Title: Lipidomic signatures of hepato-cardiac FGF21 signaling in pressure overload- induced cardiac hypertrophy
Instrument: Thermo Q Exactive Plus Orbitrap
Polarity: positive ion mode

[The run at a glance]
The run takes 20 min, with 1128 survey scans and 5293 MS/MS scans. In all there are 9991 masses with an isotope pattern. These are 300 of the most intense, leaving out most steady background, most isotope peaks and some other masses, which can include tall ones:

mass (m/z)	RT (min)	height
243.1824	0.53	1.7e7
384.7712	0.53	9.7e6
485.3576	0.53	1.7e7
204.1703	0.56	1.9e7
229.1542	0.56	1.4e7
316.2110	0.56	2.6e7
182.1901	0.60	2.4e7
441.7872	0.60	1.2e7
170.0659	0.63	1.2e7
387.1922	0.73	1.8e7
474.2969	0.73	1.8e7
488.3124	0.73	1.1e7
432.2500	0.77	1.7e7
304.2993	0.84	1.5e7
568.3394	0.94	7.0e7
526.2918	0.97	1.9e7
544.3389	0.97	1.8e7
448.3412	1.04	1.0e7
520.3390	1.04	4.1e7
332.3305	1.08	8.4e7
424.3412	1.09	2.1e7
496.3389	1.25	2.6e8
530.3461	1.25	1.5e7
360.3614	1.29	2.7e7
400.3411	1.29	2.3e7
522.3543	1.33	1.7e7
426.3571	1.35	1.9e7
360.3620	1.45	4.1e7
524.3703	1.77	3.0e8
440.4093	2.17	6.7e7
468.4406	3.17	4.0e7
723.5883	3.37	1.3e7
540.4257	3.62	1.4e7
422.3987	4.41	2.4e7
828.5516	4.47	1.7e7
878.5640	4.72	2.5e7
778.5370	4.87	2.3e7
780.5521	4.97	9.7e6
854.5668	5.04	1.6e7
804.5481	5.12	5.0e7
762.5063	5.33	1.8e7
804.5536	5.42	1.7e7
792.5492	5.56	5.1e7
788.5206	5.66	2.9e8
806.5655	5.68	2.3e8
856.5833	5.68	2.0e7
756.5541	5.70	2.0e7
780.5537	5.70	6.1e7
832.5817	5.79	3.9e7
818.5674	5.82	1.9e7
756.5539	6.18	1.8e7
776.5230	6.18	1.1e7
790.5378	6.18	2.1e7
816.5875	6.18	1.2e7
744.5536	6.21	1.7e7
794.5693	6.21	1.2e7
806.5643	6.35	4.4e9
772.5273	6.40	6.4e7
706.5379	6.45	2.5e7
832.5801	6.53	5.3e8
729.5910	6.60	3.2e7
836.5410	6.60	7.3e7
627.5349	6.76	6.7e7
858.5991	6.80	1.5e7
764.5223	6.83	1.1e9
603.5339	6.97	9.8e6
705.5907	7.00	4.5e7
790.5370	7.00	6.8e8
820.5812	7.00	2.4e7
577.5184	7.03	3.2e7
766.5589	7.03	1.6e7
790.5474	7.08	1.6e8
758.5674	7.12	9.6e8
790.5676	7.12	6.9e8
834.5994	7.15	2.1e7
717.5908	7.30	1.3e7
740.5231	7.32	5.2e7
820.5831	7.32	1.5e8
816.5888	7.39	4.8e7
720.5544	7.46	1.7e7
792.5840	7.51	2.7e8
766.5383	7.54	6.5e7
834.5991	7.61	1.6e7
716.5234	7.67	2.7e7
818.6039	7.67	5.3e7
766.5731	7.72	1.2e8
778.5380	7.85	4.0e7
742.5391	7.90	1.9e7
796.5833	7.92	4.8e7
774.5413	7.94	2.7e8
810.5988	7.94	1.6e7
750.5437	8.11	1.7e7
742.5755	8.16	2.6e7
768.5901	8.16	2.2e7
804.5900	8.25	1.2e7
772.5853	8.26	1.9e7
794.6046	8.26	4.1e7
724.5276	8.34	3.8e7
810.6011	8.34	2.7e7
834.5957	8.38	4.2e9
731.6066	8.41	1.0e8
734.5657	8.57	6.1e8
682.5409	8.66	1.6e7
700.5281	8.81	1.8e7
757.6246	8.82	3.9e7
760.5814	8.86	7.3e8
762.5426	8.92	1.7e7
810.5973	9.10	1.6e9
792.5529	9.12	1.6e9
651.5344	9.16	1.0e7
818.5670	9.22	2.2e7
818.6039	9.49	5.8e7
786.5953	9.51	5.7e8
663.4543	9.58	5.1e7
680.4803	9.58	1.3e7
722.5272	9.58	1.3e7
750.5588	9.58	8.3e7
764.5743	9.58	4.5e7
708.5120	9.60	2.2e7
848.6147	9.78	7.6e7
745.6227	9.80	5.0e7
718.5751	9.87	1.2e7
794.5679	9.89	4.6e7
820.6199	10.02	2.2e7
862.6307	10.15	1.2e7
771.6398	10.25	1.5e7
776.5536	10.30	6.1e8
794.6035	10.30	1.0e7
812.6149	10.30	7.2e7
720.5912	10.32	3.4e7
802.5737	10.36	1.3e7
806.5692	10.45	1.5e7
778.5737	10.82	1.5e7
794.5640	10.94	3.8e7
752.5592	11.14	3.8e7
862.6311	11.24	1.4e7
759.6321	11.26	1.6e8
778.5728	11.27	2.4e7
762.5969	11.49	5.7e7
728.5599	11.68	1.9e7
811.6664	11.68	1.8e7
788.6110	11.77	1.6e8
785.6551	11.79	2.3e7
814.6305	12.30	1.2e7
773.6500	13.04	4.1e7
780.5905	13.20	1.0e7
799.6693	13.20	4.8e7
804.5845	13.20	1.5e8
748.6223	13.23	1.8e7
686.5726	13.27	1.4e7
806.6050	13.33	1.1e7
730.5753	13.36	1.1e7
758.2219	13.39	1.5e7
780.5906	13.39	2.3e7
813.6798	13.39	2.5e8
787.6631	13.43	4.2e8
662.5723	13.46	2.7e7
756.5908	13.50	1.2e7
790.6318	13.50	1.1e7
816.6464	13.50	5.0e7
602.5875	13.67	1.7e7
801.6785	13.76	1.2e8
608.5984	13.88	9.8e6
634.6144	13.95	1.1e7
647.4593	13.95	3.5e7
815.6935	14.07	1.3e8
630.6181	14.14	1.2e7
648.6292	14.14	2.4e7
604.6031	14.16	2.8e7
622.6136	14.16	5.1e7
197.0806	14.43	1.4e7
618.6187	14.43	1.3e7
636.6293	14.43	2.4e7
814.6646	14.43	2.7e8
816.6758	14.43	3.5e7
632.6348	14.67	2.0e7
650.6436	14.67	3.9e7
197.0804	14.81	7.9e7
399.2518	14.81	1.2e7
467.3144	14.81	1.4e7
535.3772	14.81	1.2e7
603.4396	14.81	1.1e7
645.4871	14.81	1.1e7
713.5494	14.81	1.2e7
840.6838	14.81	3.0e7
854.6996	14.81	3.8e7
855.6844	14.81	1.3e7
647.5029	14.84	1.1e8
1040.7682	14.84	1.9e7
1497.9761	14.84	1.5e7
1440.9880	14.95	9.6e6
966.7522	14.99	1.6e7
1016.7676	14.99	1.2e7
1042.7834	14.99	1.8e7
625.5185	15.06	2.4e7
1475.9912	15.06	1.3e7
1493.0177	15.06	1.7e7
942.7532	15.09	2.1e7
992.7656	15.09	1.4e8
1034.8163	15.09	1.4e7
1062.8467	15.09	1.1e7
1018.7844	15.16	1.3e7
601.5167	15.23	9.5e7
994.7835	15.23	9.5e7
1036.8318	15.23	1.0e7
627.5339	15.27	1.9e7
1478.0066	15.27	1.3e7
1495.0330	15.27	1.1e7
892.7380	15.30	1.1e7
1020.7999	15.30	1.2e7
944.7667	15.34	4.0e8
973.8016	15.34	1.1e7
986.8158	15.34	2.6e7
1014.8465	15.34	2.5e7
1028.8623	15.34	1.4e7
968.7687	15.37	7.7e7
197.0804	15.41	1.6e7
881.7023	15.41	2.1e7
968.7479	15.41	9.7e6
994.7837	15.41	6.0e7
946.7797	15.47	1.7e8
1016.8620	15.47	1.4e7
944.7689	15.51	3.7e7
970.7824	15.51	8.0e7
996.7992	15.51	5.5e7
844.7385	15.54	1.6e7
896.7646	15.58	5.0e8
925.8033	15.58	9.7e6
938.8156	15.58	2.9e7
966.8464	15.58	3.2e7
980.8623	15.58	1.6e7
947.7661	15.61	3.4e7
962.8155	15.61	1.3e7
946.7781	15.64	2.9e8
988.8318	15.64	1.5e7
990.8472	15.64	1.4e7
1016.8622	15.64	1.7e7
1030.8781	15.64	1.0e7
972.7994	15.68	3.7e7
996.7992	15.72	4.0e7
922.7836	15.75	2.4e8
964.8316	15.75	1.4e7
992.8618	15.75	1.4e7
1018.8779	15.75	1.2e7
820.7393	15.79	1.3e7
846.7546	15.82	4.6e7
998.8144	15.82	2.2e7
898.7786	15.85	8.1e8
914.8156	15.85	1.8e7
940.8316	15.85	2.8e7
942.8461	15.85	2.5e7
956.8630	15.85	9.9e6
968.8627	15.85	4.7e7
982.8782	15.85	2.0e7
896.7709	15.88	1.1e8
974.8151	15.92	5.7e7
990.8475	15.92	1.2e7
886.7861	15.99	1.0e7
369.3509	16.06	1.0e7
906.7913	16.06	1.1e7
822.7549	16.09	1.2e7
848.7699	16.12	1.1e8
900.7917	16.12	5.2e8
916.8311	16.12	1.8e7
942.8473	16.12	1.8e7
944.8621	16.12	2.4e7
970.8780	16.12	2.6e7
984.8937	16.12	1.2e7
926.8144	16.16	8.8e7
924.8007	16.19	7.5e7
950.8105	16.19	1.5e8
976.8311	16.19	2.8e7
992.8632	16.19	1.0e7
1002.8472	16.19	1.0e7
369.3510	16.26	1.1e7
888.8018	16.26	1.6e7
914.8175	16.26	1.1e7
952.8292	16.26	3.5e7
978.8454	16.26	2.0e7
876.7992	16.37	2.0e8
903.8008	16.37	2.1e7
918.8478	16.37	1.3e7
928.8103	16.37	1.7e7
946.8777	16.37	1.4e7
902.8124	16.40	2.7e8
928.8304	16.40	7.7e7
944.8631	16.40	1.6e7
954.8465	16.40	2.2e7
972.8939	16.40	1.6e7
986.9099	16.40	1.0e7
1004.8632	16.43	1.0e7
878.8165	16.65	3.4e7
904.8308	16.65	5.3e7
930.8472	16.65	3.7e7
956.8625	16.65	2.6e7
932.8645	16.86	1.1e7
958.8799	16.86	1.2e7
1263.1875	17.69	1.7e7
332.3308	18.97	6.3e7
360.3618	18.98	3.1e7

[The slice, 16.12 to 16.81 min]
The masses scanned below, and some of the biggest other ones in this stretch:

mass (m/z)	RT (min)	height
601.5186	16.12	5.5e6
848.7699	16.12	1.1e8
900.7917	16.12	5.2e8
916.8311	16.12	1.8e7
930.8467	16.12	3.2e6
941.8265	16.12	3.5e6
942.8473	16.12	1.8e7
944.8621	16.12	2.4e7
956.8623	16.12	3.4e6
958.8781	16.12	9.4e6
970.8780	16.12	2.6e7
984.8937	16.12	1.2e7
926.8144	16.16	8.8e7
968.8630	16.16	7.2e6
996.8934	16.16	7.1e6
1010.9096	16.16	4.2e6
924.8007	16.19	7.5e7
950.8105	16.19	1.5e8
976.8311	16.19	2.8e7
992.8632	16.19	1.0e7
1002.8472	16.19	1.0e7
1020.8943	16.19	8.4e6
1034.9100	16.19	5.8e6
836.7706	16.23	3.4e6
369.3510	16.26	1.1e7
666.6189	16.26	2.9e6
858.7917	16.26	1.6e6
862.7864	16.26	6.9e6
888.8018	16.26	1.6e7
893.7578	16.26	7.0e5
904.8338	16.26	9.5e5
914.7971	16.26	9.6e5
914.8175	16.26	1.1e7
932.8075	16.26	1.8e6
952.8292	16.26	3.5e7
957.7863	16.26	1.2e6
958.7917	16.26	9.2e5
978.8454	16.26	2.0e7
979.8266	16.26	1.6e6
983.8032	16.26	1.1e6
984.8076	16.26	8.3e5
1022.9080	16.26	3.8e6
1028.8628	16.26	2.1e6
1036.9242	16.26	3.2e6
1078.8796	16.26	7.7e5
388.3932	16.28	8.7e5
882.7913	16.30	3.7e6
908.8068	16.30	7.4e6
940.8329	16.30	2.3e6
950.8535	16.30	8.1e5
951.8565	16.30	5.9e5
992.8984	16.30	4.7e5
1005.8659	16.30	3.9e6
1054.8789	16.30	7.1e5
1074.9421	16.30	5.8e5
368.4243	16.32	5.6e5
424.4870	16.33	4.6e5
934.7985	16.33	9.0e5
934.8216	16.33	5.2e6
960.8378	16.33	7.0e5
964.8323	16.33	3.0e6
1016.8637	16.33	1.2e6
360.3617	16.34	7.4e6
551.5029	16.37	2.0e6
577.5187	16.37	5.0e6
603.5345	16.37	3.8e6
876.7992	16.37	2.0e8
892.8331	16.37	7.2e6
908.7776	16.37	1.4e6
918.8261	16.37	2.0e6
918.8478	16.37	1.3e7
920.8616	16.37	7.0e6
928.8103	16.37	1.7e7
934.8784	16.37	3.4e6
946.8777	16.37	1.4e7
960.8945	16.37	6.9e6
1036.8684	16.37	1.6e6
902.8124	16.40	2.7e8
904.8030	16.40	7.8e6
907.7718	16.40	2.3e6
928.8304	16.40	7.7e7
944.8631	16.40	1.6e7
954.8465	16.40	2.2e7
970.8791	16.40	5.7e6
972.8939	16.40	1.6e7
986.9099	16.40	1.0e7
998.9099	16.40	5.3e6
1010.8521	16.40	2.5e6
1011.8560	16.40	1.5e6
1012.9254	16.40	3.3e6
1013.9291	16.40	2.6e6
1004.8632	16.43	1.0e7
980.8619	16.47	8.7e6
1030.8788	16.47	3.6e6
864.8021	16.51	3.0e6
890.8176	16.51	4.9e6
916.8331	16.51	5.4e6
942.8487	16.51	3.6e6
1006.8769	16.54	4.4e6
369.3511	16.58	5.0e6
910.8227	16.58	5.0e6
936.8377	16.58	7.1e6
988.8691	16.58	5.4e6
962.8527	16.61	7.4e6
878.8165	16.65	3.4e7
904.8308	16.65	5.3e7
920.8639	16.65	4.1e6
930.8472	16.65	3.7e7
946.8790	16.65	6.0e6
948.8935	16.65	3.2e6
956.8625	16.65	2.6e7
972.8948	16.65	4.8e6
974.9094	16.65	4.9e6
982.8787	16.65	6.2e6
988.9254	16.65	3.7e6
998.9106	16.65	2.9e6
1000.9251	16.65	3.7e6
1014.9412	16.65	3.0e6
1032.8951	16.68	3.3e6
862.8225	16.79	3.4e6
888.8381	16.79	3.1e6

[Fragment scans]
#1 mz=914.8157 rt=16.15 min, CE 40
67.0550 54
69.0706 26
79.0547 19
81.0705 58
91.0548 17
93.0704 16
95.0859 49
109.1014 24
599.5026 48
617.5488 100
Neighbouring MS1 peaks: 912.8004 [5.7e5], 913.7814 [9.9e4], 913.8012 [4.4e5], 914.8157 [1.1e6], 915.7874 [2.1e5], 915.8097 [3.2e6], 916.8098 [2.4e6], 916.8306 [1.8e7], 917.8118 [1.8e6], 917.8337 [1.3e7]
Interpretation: Lipid: TG 55:4 (C58H104O6, [M+NH4]+).
Fragment ions:
- 67.0550 C5H7+
- 69.0706 C5H9+
- 79.0547 C6H7+
- 81.0705 C6H9+
- 91.0548 C7H7+
- 93.0704 C7H9+
- 95.0859 C7H11+
- 109.1014 C8H13+
- 599.5026 C39H67O4+
- 617.5488 C40H73O4+

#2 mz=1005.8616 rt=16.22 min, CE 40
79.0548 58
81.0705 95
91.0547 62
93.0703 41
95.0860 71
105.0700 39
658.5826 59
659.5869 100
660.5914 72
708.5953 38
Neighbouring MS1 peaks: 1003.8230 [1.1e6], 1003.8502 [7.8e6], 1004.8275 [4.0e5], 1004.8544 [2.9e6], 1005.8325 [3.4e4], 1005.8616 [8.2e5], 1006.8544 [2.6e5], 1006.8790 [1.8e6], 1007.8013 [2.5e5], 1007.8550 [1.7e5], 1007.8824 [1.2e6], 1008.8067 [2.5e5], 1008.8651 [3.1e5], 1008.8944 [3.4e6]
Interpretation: Best ion formula, uncertain: C65H114NO6+. The selected precursor is its M+1 isotope peak. Estimated probability 0.75.

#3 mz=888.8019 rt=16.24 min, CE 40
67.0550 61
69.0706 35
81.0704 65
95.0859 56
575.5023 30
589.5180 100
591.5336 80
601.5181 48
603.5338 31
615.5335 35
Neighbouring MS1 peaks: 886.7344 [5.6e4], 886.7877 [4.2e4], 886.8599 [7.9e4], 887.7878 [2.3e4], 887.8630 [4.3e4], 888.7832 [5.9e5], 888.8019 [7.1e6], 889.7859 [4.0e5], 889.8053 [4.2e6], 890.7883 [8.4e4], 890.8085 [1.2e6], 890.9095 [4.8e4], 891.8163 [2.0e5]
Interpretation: triacylglycerol; TG 53:3; C56H102O6; [M+NH4]+. Only the total of carbons and double bonds is known.
Fragment ions:
- 67.0550 C5H7+
- 69.0706 C5H9+
- 81.0704 C6H9+
- 95.0859 C7H11+
- 575.5023 C37H67O4+
- 589.5180 C38H69O4+
- 591.5336 C38H71O4+
- 601.5181 C39H69O4+
- 603.5338 C39H71O4+
- 615.5335 C40H71O4+

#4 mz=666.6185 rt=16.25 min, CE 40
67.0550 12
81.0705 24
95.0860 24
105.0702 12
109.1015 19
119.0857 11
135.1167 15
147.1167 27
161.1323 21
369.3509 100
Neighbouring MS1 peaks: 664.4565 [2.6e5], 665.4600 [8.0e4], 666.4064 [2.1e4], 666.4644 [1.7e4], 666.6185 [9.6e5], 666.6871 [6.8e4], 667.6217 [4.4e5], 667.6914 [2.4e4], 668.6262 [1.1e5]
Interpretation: cholesteryl ester; CE 18:2; C45H76O2; [M+NH4]+.
Fragment ions:
- 67.0550 C5H7+
- 81.0705 C6H9+
- 95.0860 C7H11+
- 105.0702 C8H9+
- 109.1015 C8H13+
- 119.0857 C9H11+
- 135.1167 C10H15+
- 147.1167 C11H15+
- 161.1323 C12H17+
- 369.3509 C27H45+

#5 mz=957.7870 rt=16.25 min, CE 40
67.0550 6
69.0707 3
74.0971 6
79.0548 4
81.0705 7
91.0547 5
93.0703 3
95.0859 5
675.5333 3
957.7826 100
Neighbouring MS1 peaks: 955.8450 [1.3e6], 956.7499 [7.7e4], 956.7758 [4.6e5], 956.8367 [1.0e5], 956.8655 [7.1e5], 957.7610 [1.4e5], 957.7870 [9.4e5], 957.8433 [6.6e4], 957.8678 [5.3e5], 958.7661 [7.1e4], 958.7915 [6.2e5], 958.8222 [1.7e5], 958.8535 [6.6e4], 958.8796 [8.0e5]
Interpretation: By mass alone: 95.0859 C7H11+, 93.0703 C7H9+, 91.0547 C7H7+, 81.0705 C6H9+, 79.0548 C6H7+, 74.0971 C4H12N+, 69.0707 C5H9+, 67.0550 C5H7+. Often a marker: 91.0547 (benzyl or tropylium); isomers are possible.

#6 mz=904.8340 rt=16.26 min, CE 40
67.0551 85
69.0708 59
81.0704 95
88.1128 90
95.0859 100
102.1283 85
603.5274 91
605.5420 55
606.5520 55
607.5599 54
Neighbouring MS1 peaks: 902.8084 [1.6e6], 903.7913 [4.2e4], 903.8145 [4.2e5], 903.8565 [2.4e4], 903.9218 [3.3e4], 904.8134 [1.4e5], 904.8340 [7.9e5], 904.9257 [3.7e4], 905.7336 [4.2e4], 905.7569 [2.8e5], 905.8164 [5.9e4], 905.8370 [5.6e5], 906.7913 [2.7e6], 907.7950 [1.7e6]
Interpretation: The ion is C57H110NO6+. Estimated probability 0.93.
Fragment ions:
- 67.0551 C5H7+
- 69.0708 C5H9+
- 81.0704 C6H9+
- 95.0859 C7H11+
- 603.5274 C38H69NO4+•
- 605.5420 C38H71NO4+•

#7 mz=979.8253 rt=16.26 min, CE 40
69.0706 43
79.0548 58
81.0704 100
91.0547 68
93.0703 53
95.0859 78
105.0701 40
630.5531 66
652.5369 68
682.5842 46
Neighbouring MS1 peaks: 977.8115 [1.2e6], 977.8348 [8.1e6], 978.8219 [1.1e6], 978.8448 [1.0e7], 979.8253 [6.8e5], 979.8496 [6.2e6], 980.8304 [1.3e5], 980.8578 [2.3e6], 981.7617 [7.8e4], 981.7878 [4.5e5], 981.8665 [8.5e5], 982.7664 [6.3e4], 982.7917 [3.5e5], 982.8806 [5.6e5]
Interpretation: By mass alone: 105.0701 C8H9+, 95.0859 C7H11+, 93.0703 C7H9+, 91.0547 C7H7+, 81.0704 C6H9+, 79.0548 C6H7+, 69.0706 C5H9+. Often a marker: 91.0547 (benzyl or tropylium); isomers are possible. The spectrum may be mixed.

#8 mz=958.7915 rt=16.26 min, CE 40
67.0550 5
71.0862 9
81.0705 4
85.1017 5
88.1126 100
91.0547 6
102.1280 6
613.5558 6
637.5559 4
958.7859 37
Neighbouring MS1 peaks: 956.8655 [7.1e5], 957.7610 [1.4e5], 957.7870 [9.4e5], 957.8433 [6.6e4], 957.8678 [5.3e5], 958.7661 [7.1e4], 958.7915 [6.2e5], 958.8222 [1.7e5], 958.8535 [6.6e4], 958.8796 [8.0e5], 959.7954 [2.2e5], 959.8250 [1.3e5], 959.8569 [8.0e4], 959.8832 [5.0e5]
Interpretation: Best ion formula, uncertain: C61H106NaO6+. The selected precursor is its M+1 isotope peak. The spectrum may be mixed.

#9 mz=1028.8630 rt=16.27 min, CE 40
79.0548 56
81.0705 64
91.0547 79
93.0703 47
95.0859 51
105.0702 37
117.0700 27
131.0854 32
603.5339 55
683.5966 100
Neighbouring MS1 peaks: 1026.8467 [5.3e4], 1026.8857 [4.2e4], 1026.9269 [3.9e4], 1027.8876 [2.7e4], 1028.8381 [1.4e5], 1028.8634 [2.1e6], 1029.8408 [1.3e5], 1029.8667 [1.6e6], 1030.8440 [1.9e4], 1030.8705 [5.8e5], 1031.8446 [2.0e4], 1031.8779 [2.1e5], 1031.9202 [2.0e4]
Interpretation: The ion is C67H114NO6+. Estimated probability 0.92.
Fragment ions:
- 79.0548 C6H7+
- 81.0705 C6H9+
- 91.0547 C7H7+
- 93.0703 C7H9+
- 95.0859 C7H11+
- 105.0702 C8H9+
- 117.0700 C9H9+
- 131.0854 C10H11+
- 603.5339 C39H71O4+
- 683.5966 C45H79O4+

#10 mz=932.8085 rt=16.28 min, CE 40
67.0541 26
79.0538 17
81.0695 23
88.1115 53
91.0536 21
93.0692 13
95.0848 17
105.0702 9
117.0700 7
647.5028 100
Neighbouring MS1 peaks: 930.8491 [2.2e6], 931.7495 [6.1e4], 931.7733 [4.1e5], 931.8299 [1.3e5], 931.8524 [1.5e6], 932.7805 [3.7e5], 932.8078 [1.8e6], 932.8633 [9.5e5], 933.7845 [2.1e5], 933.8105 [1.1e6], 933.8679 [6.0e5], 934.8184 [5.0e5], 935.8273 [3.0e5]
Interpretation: Best ion formula, uncertain: C61H106NO5+. Estimated probability 0.70.
Fragment ions:
- 67.0541 C5H7+
- 79.0538 C6H7+
- 81.0695 C6H9+
- 91.0536 C7H7+
- 93.0692 C7H9+
- 95.0848 C7H11+
- 105.0702 C8H9+
- 117.0700 C9H9+
- 647.5028 C43H67O4+

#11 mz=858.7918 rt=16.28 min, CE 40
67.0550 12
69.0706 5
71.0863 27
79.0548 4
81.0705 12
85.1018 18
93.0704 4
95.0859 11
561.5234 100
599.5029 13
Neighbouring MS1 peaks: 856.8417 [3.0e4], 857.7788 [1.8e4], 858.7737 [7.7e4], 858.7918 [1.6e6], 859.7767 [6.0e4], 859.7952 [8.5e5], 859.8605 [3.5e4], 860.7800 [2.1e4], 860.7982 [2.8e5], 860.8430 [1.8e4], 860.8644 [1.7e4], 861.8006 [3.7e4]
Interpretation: Best ion formula, uncertain: C55H104NO5+.
Fragment ions:
- 67.0550 C5H7+
- 69.0706 C5H9+
- 71.0863 C5H11+
- 79.0548 C6H7+
- 81.0705 C6H9+
- 85.1018 C6H13+
- 93.0704 C7H9+
- 95.0859 C7H11+
- 561.5234 C37H69O3+

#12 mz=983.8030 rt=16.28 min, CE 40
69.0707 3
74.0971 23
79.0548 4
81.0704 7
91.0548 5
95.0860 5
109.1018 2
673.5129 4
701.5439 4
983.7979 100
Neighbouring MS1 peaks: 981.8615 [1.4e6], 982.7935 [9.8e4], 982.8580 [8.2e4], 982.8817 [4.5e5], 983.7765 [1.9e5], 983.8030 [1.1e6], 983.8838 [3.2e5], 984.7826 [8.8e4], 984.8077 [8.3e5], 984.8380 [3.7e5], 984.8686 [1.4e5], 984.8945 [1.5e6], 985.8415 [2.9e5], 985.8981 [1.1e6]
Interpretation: By mass alone: 109.1018 C8H13+, 95.0860 C7H11+, 91.0548 C7H7+, 81.0704 C6H9+, 79.0548 C6H7+, 74.0971 C4H12N+, 69.0707 C5H9+. Often a marker: 91.0548 (benzyl or tropylium); isomers are possible.

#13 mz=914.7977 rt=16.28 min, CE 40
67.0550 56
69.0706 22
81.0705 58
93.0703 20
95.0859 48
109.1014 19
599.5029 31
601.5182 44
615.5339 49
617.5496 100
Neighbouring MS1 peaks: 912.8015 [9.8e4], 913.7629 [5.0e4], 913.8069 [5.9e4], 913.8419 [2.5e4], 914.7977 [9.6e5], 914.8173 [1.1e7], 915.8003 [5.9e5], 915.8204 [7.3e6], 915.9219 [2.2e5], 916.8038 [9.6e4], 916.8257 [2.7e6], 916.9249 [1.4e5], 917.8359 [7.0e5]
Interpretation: Best ion formula, uncertain: C58H106NO6+. The spectrum may be mixed.

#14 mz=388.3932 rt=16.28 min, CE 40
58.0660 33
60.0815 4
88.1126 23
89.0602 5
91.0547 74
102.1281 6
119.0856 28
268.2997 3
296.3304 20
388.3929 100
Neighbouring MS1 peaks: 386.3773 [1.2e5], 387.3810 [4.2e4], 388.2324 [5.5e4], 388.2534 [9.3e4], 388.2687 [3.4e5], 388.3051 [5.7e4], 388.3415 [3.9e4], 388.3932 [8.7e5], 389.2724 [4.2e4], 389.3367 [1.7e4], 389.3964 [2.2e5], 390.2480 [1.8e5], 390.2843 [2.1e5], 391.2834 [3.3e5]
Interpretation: The ion is C27H50N+. Estimated probability 1.00.
Fragment ions:
- 58.0660 C3H8N+
- 60.0815 C3H10N+
- 88.1126 C5H14N+
- 91.0547 C7H7+
- 102.1281 C6H16N+
- 119.0856 C9H11+
- 296.3304 C20H42N+ (C7H8 lost)
- 388.3929 C27H50N+ (precursor)

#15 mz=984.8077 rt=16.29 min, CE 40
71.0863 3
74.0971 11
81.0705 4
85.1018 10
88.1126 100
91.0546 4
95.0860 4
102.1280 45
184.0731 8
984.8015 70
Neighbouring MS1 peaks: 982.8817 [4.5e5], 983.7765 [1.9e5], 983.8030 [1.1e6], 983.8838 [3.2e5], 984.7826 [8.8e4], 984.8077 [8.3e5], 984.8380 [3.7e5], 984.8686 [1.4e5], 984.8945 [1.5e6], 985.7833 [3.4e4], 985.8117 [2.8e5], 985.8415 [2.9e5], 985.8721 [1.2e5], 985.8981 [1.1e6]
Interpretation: The ion is C63H108NaO6+. The selected precursor is its M+1 isotope peak. The spectrum may be mixed.

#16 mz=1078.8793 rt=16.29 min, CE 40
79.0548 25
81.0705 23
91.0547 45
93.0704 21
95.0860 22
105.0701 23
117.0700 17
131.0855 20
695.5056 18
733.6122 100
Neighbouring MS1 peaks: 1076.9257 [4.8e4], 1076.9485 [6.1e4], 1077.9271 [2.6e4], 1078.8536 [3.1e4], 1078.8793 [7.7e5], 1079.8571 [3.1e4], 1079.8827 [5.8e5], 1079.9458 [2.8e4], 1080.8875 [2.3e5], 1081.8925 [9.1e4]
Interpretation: Best ion formula, uncertain: C71H116NO6+. Estimated probability 0.74.
Fragment ions:
- 79.0548 C6H7+
- 81.0705 C6H9+
- 91.0547 C7H7+
- 93.0704 C7H9+
- 95.0860 C7H11+
- 105.0701 C8H9+
- 117.0700 C9H9+
- 131.0855 C10H11+
- 695.5056 C47H67O4+
- 733.6122 C49H81O4+

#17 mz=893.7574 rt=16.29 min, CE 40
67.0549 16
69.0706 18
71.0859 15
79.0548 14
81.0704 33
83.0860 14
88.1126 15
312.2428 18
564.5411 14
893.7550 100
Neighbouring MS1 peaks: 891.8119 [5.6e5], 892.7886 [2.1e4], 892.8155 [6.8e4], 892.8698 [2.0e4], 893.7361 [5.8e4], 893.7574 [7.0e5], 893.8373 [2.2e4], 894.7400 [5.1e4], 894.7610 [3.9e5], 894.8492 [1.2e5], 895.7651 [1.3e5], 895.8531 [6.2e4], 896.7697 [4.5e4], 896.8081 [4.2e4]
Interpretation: Comes out with scan 3, and the two masses fit one molecule, C56H102O6, as [M+NH4]+ there and [M+Na]+ here. That would make the ion C56H102NaO6+.
Fragment ions:
- 67.0549 C5H7+
- 69.0706 C5H9+
- 71.0859 C5H11+
- 79.0548 C6H7+
- 81.0704 C6H9+
- 83.0860 C6H11+
- 312.2428 C20H33NaO+•
- 893.7550 C56H102NaO6+ (precursor)

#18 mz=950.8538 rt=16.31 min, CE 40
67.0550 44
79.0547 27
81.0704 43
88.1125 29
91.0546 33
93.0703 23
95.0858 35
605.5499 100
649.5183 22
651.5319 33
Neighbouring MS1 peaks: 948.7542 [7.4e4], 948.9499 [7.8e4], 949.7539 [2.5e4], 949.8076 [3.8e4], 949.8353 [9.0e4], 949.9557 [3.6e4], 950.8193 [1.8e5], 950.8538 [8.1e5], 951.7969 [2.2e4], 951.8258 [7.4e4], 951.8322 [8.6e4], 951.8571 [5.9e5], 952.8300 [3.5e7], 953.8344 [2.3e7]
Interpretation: By mass alone: 95.0858 C7H11+, 93.0703 C7H9+, 91.0546 C7H7+, 88.1125 C5H14N+, 81.0704 C6H9+, 79.0547 C6H7+, 67.0550 C5H7+. Often a marker: 91.0546 (benzyl or tropylium); isomers are possible.

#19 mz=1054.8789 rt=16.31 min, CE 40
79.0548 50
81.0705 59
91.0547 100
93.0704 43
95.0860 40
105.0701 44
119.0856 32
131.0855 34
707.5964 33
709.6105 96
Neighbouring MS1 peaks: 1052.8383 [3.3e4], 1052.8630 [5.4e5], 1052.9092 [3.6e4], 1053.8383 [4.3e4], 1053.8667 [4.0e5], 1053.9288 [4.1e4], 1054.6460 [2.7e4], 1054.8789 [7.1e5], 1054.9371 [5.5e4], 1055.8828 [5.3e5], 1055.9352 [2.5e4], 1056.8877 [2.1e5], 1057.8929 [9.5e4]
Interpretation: Precursor ion composition C69H116NO6+; no structure assigned.
Fragment ions:
- 79.0548 C6H7+
- 81.0705 C6H9+
- 91.0547 C7H7+
- 93.0704 C7H9+
- 95.0860 C7H11+
- 105.0701 C8H9+
- 119.0856 C9H11+
- 131.0855 C10H11+
- 707.5964 C47H79O4+

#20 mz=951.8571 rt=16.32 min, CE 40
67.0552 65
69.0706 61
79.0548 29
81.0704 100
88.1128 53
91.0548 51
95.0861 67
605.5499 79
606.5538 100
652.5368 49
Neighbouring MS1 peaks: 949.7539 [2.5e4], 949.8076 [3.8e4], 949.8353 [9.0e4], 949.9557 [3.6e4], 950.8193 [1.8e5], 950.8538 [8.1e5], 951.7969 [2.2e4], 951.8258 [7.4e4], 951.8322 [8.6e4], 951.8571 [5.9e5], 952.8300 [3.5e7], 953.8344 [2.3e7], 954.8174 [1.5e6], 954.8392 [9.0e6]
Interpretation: By mass alone: 95.0861 C7H11+, 91.0548 C7H7+, 88.1128 C5H14N+, 81.0704 C6H9+, 79.0548 C6H7+, 69.0706 C5H9+, 67.0552 C5H7+. Often a marker: 91.0548 (benzyl or tropylium); isomers are possible.

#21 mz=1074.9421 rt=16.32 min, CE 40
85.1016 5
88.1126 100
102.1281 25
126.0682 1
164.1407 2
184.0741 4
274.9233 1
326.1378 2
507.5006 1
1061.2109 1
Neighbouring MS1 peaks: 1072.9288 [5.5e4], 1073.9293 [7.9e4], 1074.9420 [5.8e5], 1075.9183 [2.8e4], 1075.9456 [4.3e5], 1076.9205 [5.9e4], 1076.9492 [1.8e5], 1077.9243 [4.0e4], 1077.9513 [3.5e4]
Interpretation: By mass alone: 102.1281 C6H16N+, 88.1126 C5H14N+.

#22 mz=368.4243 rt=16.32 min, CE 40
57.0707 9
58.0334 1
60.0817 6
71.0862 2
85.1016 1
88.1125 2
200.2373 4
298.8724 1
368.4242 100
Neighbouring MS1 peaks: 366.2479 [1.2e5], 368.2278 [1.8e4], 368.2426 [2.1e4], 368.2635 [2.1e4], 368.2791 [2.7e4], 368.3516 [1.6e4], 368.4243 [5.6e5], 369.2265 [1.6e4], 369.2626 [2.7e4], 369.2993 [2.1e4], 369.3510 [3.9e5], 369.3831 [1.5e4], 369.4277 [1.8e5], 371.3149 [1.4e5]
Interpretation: The ion is C25H54N+. Estimated probability 0.96.
Fragment ions:
- 57.0707 C4H9+
- 60.0817 C3H10N+
- 71.0862 C5H11+
- 85.1016 C6H13+
- 88.1125 C5H14N+
- 200.2373 C13H30N+ (C12H24 lost)
- 368.4242 C25H54N+ (precursor)

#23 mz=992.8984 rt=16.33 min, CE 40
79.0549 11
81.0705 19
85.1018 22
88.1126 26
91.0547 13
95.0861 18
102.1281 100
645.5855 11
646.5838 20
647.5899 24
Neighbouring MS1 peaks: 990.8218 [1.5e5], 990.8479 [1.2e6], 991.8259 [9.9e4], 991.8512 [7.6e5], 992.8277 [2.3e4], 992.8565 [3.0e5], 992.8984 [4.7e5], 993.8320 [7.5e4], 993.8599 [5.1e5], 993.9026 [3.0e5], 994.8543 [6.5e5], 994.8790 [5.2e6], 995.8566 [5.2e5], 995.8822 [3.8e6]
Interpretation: Best ion formula, uncertain: C65H118NO5+. Another ion of the same compound would help confirm this. Estimated probability 0.84.
Fragment ions:
- 79.0549 C6H7+
- 81.0705 C6H9+
- 85.1018 C6H13+
- 88.1126 C5H14N+
- 91.0547 C7H7+
- 95.0861 C7H11+
- 102.1281 C6H16N+
- 645.5855 C42H77O4+
- 647.5899 C41H77NO4+•

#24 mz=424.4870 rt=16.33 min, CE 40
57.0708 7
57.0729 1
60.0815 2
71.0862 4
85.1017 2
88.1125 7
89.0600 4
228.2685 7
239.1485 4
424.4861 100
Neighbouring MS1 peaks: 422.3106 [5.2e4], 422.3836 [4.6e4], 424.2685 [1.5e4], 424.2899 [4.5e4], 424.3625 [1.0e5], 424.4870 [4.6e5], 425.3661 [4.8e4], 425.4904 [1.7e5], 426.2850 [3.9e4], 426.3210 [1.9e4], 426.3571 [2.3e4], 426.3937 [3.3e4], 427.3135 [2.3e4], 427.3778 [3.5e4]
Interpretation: Best ion formula, uncertain: C29H62N+. This scan alone may not settle the call. Estimated probability 0.75.
Fragment ions:
- 57.0708 C4H9+
- 60.0815 C3H10N+
- 71.0862 C5H11+
- 85.1017 C6H13+
- 88.1125 C5H14N+
- 228.2685 C15H34N+ (C14H28 lost)
- 424.4861 C29H62N+ (precursor)

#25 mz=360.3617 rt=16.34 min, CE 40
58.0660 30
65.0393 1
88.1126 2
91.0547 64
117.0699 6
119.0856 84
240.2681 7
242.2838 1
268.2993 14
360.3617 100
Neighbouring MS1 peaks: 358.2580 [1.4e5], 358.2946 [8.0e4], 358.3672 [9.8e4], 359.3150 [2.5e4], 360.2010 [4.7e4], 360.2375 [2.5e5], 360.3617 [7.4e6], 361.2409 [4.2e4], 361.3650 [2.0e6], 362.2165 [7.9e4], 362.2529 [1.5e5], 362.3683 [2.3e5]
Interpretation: The ion is C25H46N+. Estimated probability 1.00.
Fragment ions:
- 58.0660 C3H8N+
- 91.0547 C7H7+
- 117.0699 C9H9+
- 119.0856 C9H11+
- 240.2681 C16H34N+ (C9H12 lost)
- 268.2993 C18H38N+ (C7H8 lost)
- 360.3617 C25H46N+ (precursor)

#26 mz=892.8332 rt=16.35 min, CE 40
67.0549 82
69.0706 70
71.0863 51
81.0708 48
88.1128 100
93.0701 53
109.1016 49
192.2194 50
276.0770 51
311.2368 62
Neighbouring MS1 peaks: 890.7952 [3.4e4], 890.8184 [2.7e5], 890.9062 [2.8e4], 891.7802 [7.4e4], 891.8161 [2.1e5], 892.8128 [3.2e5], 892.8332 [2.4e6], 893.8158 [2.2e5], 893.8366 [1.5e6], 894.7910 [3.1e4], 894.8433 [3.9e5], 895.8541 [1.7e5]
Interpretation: Best ion formula, uncertain: C56H110NO6+. Estimated probability 0.55.
Fragment ions:
- 67.0549 C5H7+
- 69.0706 C5H9+
- 71.0863 C5H11+
- 81.0708 C6H9+
- 93.0701 C7H9+
- 109.1016 C8H13+
- 311.2368 C22H31O+

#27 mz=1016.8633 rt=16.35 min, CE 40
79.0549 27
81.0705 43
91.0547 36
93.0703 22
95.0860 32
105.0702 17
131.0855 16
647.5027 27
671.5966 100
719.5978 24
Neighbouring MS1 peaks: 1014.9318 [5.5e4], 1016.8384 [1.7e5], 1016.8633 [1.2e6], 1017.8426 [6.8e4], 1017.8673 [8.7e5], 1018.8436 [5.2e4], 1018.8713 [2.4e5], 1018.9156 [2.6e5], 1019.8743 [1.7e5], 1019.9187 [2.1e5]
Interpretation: Ion C66H114NO6+, likely [M+NH4]+ of C66H110O6; structure open. Estimated probability 0.99. Likely class: Glycerolipids.
Fragment ions:
- 79.0549 C6H7+
- 81.0705 C6H9+
- 91.0547 C7H7+
- 93.0703 C7H9+
- 95.0860 C7H11+
- 105.0702 C8H9+
- 131.0855 C10H11+
- 647.5027 C43H67O4+
- 671.5966 C44H79O4+
- 719.5978 C48H79O4+

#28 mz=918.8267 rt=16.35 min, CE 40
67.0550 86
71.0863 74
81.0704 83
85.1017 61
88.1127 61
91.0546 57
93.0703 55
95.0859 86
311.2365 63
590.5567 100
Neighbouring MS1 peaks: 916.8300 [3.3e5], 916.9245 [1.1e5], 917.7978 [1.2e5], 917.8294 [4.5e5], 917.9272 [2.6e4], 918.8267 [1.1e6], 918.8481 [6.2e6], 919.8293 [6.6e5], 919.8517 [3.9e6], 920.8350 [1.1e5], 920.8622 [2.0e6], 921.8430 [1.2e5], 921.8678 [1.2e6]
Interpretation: Best ion formula, uncertain: C58H110NO6+. The selected precursor is its M+2 isotope peak. Estimated probability 0.61. The spectrum may be mixed.

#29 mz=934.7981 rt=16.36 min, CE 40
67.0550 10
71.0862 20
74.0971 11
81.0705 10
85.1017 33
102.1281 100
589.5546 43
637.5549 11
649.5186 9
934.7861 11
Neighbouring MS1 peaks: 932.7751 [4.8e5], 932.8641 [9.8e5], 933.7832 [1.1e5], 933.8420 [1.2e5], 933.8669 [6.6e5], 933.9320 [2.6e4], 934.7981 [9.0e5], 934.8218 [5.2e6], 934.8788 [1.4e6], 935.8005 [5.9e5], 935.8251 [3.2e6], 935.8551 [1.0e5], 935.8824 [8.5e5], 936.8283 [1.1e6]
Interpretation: By mass alone: 102.1281 C6H16N+, 85.1017 C6H13+, 81.0705 C6H9+, 74.0971 C4H12N+, 71.0862 C5H11+, 67.0550 C5H7+. The spectrum may be mixed.

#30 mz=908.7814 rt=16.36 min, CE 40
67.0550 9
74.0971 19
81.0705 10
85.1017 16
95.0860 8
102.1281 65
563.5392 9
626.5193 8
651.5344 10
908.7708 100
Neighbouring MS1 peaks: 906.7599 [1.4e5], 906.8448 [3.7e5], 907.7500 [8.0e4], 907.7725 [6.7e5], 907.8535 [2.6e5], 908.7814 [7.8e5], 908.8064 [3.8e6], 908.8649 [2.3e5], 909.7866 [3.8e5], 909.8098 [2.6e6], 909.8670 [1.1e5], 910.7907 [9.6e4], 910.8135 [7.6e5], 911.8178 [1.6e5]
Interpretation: The ion is C57H104NaO6+. The selected precursor is its M+1 isotope peak. The spectrum may be mixed.

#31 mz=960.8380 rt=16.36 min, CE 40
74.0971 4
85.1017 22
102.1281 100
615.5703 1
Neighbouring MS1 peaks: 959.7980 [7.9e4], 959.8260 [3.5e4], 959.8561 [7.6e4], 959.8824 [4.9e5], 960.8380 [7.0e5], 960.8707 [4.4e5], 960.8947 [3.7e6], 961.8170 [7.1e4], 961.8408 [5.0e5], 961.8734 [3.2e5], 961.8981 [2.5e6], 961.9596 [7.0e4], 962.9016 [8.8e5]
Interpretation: The ion is C63H110NO5+. Another ion of the same compound would help confirm this. Estimated probability 0.94.
Fragment ions:
- 74.0971 C4H12N+
- 85.1017 C6H13+
- 102.1281 C6H16N+

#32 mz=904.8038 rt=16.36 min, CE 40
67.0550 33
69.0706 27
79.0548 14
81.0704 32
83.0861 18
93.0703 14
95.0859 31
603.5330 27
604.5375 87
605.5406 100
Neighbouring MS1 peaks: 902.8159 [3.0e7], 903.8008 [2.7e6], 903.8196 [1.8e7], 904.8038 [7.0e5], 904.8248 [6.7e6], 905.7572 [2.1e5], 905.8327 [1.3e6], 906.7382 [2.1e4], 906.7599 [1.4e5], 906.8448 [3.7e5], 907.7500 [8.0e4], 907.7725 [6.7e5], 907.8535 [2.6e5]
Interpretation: By mass alone: 95.0859 C7H11+, 93.0703 C7H9+, 83.0861 C6H11+, 81.0704 C6H9+, 79.0548 C6H7+, 69.0706 C5H9+, 67.0550 C5H7+. The spectrum may be mixed.

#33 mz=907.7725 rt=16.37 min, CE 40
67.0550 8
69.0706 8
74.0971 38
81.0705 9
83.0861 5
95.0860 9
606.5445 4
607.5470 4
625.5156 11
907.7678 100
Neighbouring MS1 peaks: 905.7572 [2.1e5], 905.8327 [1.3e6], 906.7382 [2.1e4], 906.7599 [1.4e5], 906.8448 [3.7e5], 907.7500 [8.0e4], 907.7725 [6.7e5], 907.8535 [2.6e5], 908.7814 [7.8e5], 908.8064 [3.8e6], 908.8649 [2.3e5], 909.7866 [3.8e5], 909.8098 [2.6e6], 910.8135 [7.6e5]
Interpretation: By mass alone: 95.0860 C7H11+, 83.0861 C6H11+, 81.0705 C6H9+, 74.0971 C4H12N+, 69.0706 C5H9+, 67.0550 C5H7+.

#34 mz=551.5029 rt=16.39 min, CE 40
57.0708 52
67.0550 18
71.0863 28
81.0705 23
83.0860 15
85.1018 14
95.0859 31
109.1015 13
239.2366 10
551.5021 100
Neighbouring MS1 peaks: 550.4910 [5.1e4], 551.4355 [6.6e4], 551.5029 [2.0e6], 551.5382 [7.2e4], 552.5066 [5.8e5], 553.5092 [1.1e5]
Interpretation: The ion is C35H67O4+. Estimated probability 1.00. Likely class: Glycerolipids.
Fragment ions:
- 57.0708 C4H9+
- 67.0550 C5H7+
- 71.0863 C5H11+
- 81.0705 C6H9+
- 83.0860 C6H11+
- 85.1018 C6H13+
- 95.0859 C7H11+
- 109.1015 C8H13+
- 239.2366 C16H31O+
- 551.5021 C35H67O4+ (precursor)

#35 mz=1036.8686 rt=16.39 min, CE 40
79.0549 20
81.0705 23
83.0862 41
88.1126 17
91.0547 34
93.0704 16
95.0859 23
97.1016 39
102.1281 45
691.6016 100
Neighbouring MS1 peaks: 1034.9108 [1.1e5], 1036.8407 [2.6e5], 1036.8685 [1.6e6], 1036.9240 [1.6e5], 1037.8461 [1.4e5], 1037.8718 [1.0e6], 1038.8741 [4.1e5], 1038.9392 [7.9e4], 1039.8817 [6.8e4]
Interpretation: Best ion formula, uncertain: C64H119KNO6+. Another ion of the same compound would help confirm this. Estimated probability 0.79.
Fragment ions:
- 79.0549 C6H7+
- 81.0705 C6H9+
- 83.0862 C6H11+
- 88.1126 C5H14N+
- 91.0547 C7H7+
- 93.0704 C7H9+
- 95.0859 C7H11+
- 97.1016 C7H13+
- 102.1281 C6H16N+
- 691.6016 C42H84KO4+

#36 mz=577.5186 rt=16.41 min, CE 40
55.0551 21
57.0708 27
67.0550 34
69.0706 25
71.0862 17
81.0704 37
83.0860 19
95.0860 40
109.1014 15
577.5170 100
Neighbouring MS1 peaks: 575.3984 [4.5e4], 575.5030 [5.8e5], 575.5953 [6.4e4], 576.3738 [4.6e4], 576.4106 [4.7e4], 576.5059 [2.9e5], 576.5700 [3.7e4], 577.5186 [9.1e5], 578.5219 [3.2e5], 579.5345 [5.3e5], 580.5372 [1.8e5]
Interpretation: The ion is C37H69O4+. Estimated probability 1.00.
Fragment ions:
- 55.0551 C4H7+
- 57.0708 C4H9+
- 67.0550 C5H7+
- 69.0706 C5H9+
- 71.0862 C5H11+
- 81.0704 C6H9+
- 83.0860 C6H11+
- 95.0860 C7H11+
- 109.1014 C8H13+
- 577.5170 C37H69O4+ (precursor)

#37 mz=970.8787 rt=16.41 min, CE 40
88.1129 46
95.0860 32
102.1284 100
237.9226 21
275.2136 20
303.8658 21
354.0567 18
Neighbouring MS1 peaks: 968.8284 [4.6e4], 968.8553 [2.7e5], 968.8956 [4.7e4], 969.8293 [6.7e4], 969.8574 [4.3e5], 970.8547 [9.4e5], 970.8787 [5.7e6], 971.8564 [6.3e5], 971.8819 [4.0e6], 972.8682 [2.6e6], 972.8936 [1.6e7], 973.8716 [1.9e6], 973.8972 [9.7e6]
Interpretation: The ion is C62H116NO6+. Estimated probability 0.92.
Fragment ions:
- 95.0860 C7H11+

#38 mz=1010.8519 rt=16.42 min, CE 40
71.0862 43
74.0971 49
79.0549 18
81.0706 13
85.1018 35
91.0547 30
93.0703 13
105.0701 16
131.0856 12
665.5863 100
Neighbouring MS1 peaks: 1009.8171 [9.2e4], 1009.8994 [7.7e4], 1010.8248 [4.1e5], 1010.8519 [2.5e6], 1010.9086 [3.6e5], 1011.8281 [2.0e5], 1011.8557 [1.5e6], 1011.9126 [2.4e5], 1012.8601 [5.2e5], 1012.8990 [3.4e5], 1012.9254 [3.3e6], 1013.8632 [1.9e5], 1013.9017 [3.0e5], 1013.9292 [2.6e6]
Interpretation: Best ion formula, uncertain: C65H113NNaO5+. Another ion of the same compound would help confirm this. Estimated probability 0.58.
Fragment ions:
- 71.0862 C5H11+
- 74.0971 C4H12N+
- 79.0549 C6H7+
- 81.0706 C6H9+
- 85.1018 C6H13+
- 91.0547 C7H7+
- 93.0703 C7H9+
- 105.0701 C8H9+
- 131.0856 C10H11+

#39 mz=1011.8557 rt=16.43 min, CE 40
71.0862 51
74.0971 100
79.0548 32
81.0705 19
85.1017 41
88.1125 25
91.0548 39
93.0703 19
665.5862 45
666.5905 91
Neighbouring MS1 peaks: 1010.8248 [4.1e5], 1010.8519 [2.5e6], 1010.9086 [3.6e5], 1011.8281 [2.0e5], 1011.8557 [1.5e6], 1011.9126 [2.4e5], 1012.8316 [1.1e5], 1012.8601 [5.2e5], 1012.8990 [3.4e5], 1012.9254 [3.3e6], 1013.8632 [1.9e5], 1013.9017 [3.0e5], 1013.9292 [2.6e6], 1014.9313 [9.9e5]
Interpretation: By mass alone: 93.0703 C7H9+, 91.0548 C7H7+, 88.1125 C5H14N+, 85.1017 C6H13+, 81.0705 C6H9+, 79.0548 C6H7+, 74.0971 C4H12N+, 71.0862 C5H11+. Often a marker: 91.0548 (benzyl or tropylium); isomers are possible.

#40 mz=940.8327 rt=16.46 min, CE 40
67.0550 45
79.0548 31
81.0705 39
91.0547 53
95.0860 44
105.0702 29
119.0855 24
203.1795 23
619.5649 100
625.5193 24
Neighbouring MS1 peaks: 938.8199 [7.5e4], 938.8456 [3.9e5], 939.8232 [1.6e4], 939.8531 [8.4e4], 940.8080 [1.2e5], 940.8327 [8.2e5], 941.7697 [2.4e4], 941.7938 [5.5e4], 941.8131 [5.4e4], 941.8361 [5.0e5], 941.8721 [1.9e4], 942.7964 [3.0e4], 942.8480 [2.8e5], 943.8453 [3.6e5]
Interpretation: Ion C60H110NO6+, likely [M+NH4]+ of C60H106O6; structure open. Estimated probability 0.98. Likely class: Glycerolipids.
Fragment ions:
- 67.0550 C5H7+
- 79.0548 C6H7+
- 81.0705 C6H9+
- 91.0547 C7H7+
- 95.0860 C7H11+
- 105.0702 C8H9+
- 119.0855 C9H11+
- 203.1795 C15H23+
- 619.5649 C40H75O4+
- 625.5193 C41H69O4+

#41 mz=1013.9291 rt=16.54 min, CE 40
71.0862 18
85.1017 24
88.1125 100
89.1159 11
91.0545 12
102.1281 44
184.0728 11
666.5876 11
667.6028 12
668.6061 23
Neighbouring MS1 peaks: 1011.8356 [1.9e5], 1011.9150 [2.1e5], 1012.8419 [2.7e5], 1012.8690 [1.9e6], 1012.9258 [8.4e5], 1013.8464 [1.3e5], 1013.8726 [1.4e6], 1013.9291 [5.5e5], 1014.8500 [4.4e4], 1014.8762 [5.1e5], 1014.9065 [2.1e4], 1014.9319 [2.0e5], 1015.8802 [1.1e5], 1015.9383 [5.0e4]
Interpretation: The ion is C65H122NO6+. The selected precursor is its M+1 isotope peak. Estimated probability 0.90. The spectrum may be mixed.

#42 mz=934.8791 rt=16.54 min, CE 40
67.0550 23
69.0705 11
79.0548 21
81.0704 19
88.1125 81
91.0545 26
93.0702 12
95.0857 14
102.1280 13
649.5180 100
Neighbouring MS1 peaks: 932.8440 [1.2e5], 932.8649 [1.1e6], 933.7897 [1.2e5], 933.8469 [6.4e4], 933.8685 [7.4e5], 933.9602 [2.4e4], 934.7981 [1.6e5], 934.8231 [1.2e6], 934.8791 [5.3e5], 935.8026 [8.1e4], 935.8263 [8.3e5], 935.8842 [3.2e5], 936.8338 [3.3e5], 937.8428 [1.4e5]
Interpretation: The ion is C59H116NO6+. This scan alone may not settle the call. Estimated probability 0.90. The spectrum may be mixed.
Fragment ions:
- 67.0550 C5H7+
- 69.0705 C5H9+
- 79.0548 C6H7+
- 81.0704 C6H9+
- 91.0545 C7H7+
- 93.0702 C7H9+
- 95.0857 C7H11+

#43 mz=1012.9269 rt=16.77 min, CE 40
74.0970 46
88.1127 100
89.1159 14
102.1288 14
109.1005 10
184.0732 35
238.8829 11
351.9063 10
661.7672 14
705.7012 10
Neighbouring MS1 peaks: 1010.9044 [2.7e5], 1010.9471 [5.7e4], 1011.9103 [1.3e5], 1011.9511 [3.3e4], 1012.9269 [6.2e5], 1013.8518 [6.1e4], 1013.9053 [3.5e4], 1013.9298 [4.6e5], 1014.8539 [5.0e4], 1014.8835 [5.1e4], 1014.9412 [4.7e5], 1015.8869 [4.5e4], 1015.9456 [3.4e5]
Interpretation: By mass alone: 102.1288 C6H16N+, 88.1127 C5H14N+, 74.0970 C4H12N+.

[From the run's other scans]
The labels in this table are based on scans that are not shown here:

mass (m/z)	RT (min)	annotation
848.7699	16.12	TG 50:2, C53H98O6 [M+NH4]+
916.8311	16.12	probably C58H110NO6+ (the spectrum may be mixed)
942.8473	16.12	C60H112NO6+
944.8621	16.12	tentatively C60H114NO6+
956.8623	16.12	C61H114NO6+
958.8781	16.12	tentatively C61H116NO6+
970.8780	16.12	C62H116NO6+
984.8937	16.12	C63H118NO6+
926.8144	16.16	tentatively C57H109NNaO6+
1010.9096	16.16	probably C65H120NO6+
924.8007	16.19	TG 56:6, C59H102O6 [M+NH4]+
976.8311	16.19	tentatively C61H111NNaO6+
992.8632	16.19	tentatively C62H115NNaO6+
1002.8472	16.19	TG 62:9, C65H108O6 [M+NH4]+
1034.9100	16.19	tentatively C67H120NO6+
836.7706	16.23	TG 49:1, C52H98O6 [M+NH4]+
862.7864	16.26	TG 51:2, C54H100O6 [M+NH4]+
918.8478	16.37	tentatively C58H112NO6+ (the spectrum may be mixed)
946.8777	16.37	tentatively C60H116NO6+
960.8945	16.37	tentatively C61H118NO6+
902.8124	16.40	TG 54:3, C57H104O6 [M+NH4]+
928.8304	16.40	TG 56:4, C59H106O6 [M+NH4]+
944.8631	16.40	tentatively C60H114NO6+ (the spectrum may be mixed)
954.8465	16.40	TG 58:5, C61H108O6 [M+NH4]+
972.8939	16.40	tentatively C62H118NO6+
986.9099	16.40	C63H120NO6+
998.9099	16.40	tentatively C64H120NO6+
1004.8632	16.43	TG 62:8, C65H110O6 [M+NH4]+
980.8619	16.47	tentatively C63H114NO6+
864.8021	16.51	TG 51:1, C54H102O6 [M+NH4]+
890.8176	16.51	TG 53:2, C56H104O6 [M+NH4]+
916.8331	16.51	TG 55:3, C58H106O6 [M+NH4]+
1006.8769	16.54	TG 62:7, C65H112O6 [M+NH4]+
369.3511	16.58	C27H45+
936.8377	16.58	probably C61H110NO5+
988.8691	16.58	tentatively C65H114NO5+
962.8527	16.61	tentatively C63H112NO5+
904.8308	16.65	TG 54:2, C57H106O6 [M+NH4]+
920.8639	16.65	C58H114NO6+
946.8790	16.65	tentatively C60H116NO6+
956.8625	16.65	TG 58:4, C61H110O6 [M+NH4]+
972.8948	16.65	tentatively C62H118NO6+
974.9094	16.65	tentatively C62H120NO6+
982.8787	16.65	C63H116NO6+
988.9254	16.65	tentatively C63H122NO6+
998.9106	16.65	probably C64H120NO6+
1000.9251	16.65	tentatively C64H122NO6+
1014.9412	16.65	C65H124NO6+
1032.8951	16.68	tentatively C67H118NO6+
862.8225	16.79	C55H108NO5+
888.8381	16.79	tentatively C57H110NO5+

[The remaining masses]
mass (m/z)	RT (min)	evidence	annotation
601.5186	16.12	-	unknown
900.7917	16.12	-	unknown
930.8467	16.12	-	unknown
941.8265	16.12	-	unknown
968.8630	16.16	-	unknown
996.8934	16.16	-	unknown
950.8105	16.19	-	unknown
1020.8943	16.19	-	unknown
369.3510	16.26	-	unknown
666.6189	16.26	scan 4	CE 18:2, C45H76O2 [M+NH4]+
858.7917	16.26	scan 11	tentatively C55H104NO5+
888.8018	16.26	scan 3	TG 53:3, C56H102O6 [M+NH4]+
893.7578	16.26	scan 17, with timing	probably [M+Na]+ of the molecule that gives 888.8018 (TG 53:3)
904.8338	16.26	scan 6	C57H110NO6+
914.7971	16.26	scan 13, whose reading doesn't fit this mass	unknown
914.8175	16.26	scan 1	TG 55:4, C58H104O6 [M+NH4]+
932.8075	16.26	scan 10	tentatively C61H106NO5+
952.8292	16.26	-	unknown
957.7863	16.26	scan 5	unknown
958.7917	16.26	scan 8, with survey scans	probably an isotope peak of 957.7863
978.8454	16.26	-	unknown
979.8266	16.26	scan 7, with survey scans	probably an isotope peak of 978.8214
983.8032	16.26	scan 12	unknown
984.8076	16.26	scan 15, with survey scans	probably an isotope peak of 983.8032
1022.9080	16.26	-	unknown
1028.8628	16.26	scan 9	C67H114NO6+
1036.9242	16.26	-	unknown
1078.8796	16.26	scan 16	tentatively C71H116NO6+
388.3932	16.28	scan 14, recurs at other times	C27H50N+ (perhaps background, or a peak's tail)
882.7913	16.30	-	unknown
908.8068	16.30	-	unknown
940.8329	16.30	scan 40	probably C60H106O6 [M+NH4]+
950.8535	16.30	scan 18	unknown
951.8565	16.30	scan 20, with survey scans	probably an isotope peak of 950.8535
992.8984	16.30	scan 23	tentatively C65H118NO5+
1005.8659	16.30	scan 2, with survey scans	probably an isotope peak of 1004.8606
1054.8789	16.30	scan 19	C69H116NO6+
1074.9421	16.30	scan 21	unknown
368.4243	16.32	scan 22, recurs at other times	C25H54N+ (perhaps background, or a peak's tail)
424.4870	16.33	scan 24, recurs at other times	tentatively C29H62N+ (perhaps background, or a peak's tail)
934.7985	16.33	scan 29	unknown
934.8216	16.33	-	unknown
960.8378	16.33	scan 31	probably C63H110NO5+
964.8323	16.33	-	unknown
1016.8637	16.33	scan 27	probably C66H110O6 [M+NH4]+
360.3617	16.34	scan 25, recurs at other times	C25H46N+ (perhaps background, or a peak's tail)
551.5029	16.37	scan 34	C35H67O4+
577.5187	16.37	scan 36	C37H69O4+
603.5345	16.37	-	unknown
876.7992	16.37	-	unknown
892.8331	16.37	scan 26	tentatively C56H110NO6+
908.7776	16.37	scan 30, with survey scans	probably an isotope peak of 907.7718
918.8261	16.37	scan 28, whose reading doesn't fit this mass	unknown
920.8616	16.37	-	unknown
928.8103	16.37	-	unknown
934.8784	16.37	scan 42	probably C59H116NO6+ (the spectrum may be mixed)
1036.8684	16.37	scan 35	tentatively C64H119KNO6+
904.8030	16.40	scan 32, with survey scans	probably an isotope peak of 902.8124
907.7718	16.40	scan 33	unknown
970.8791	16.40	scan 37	C62H116NO6+
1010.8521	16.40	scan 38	tentatively C65H113NNaO5+
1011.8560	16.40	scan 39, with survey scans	probably an isotope peak of 1010.8521
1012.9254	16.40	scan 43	unknown
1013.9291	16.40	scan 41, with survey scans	probably an isotope peak of 1012.9254
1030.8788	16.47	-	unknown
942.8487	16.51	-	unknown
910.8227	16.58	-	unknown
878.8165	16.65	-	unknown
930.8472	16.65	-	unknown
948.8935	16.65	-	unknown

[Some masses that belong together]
- At 16.26 min, 2 masses probably come from one molecule, TG 53:3 (C56H102O6): 888.8018 [M+NH4]+ and 893.7578 [M+Na]+.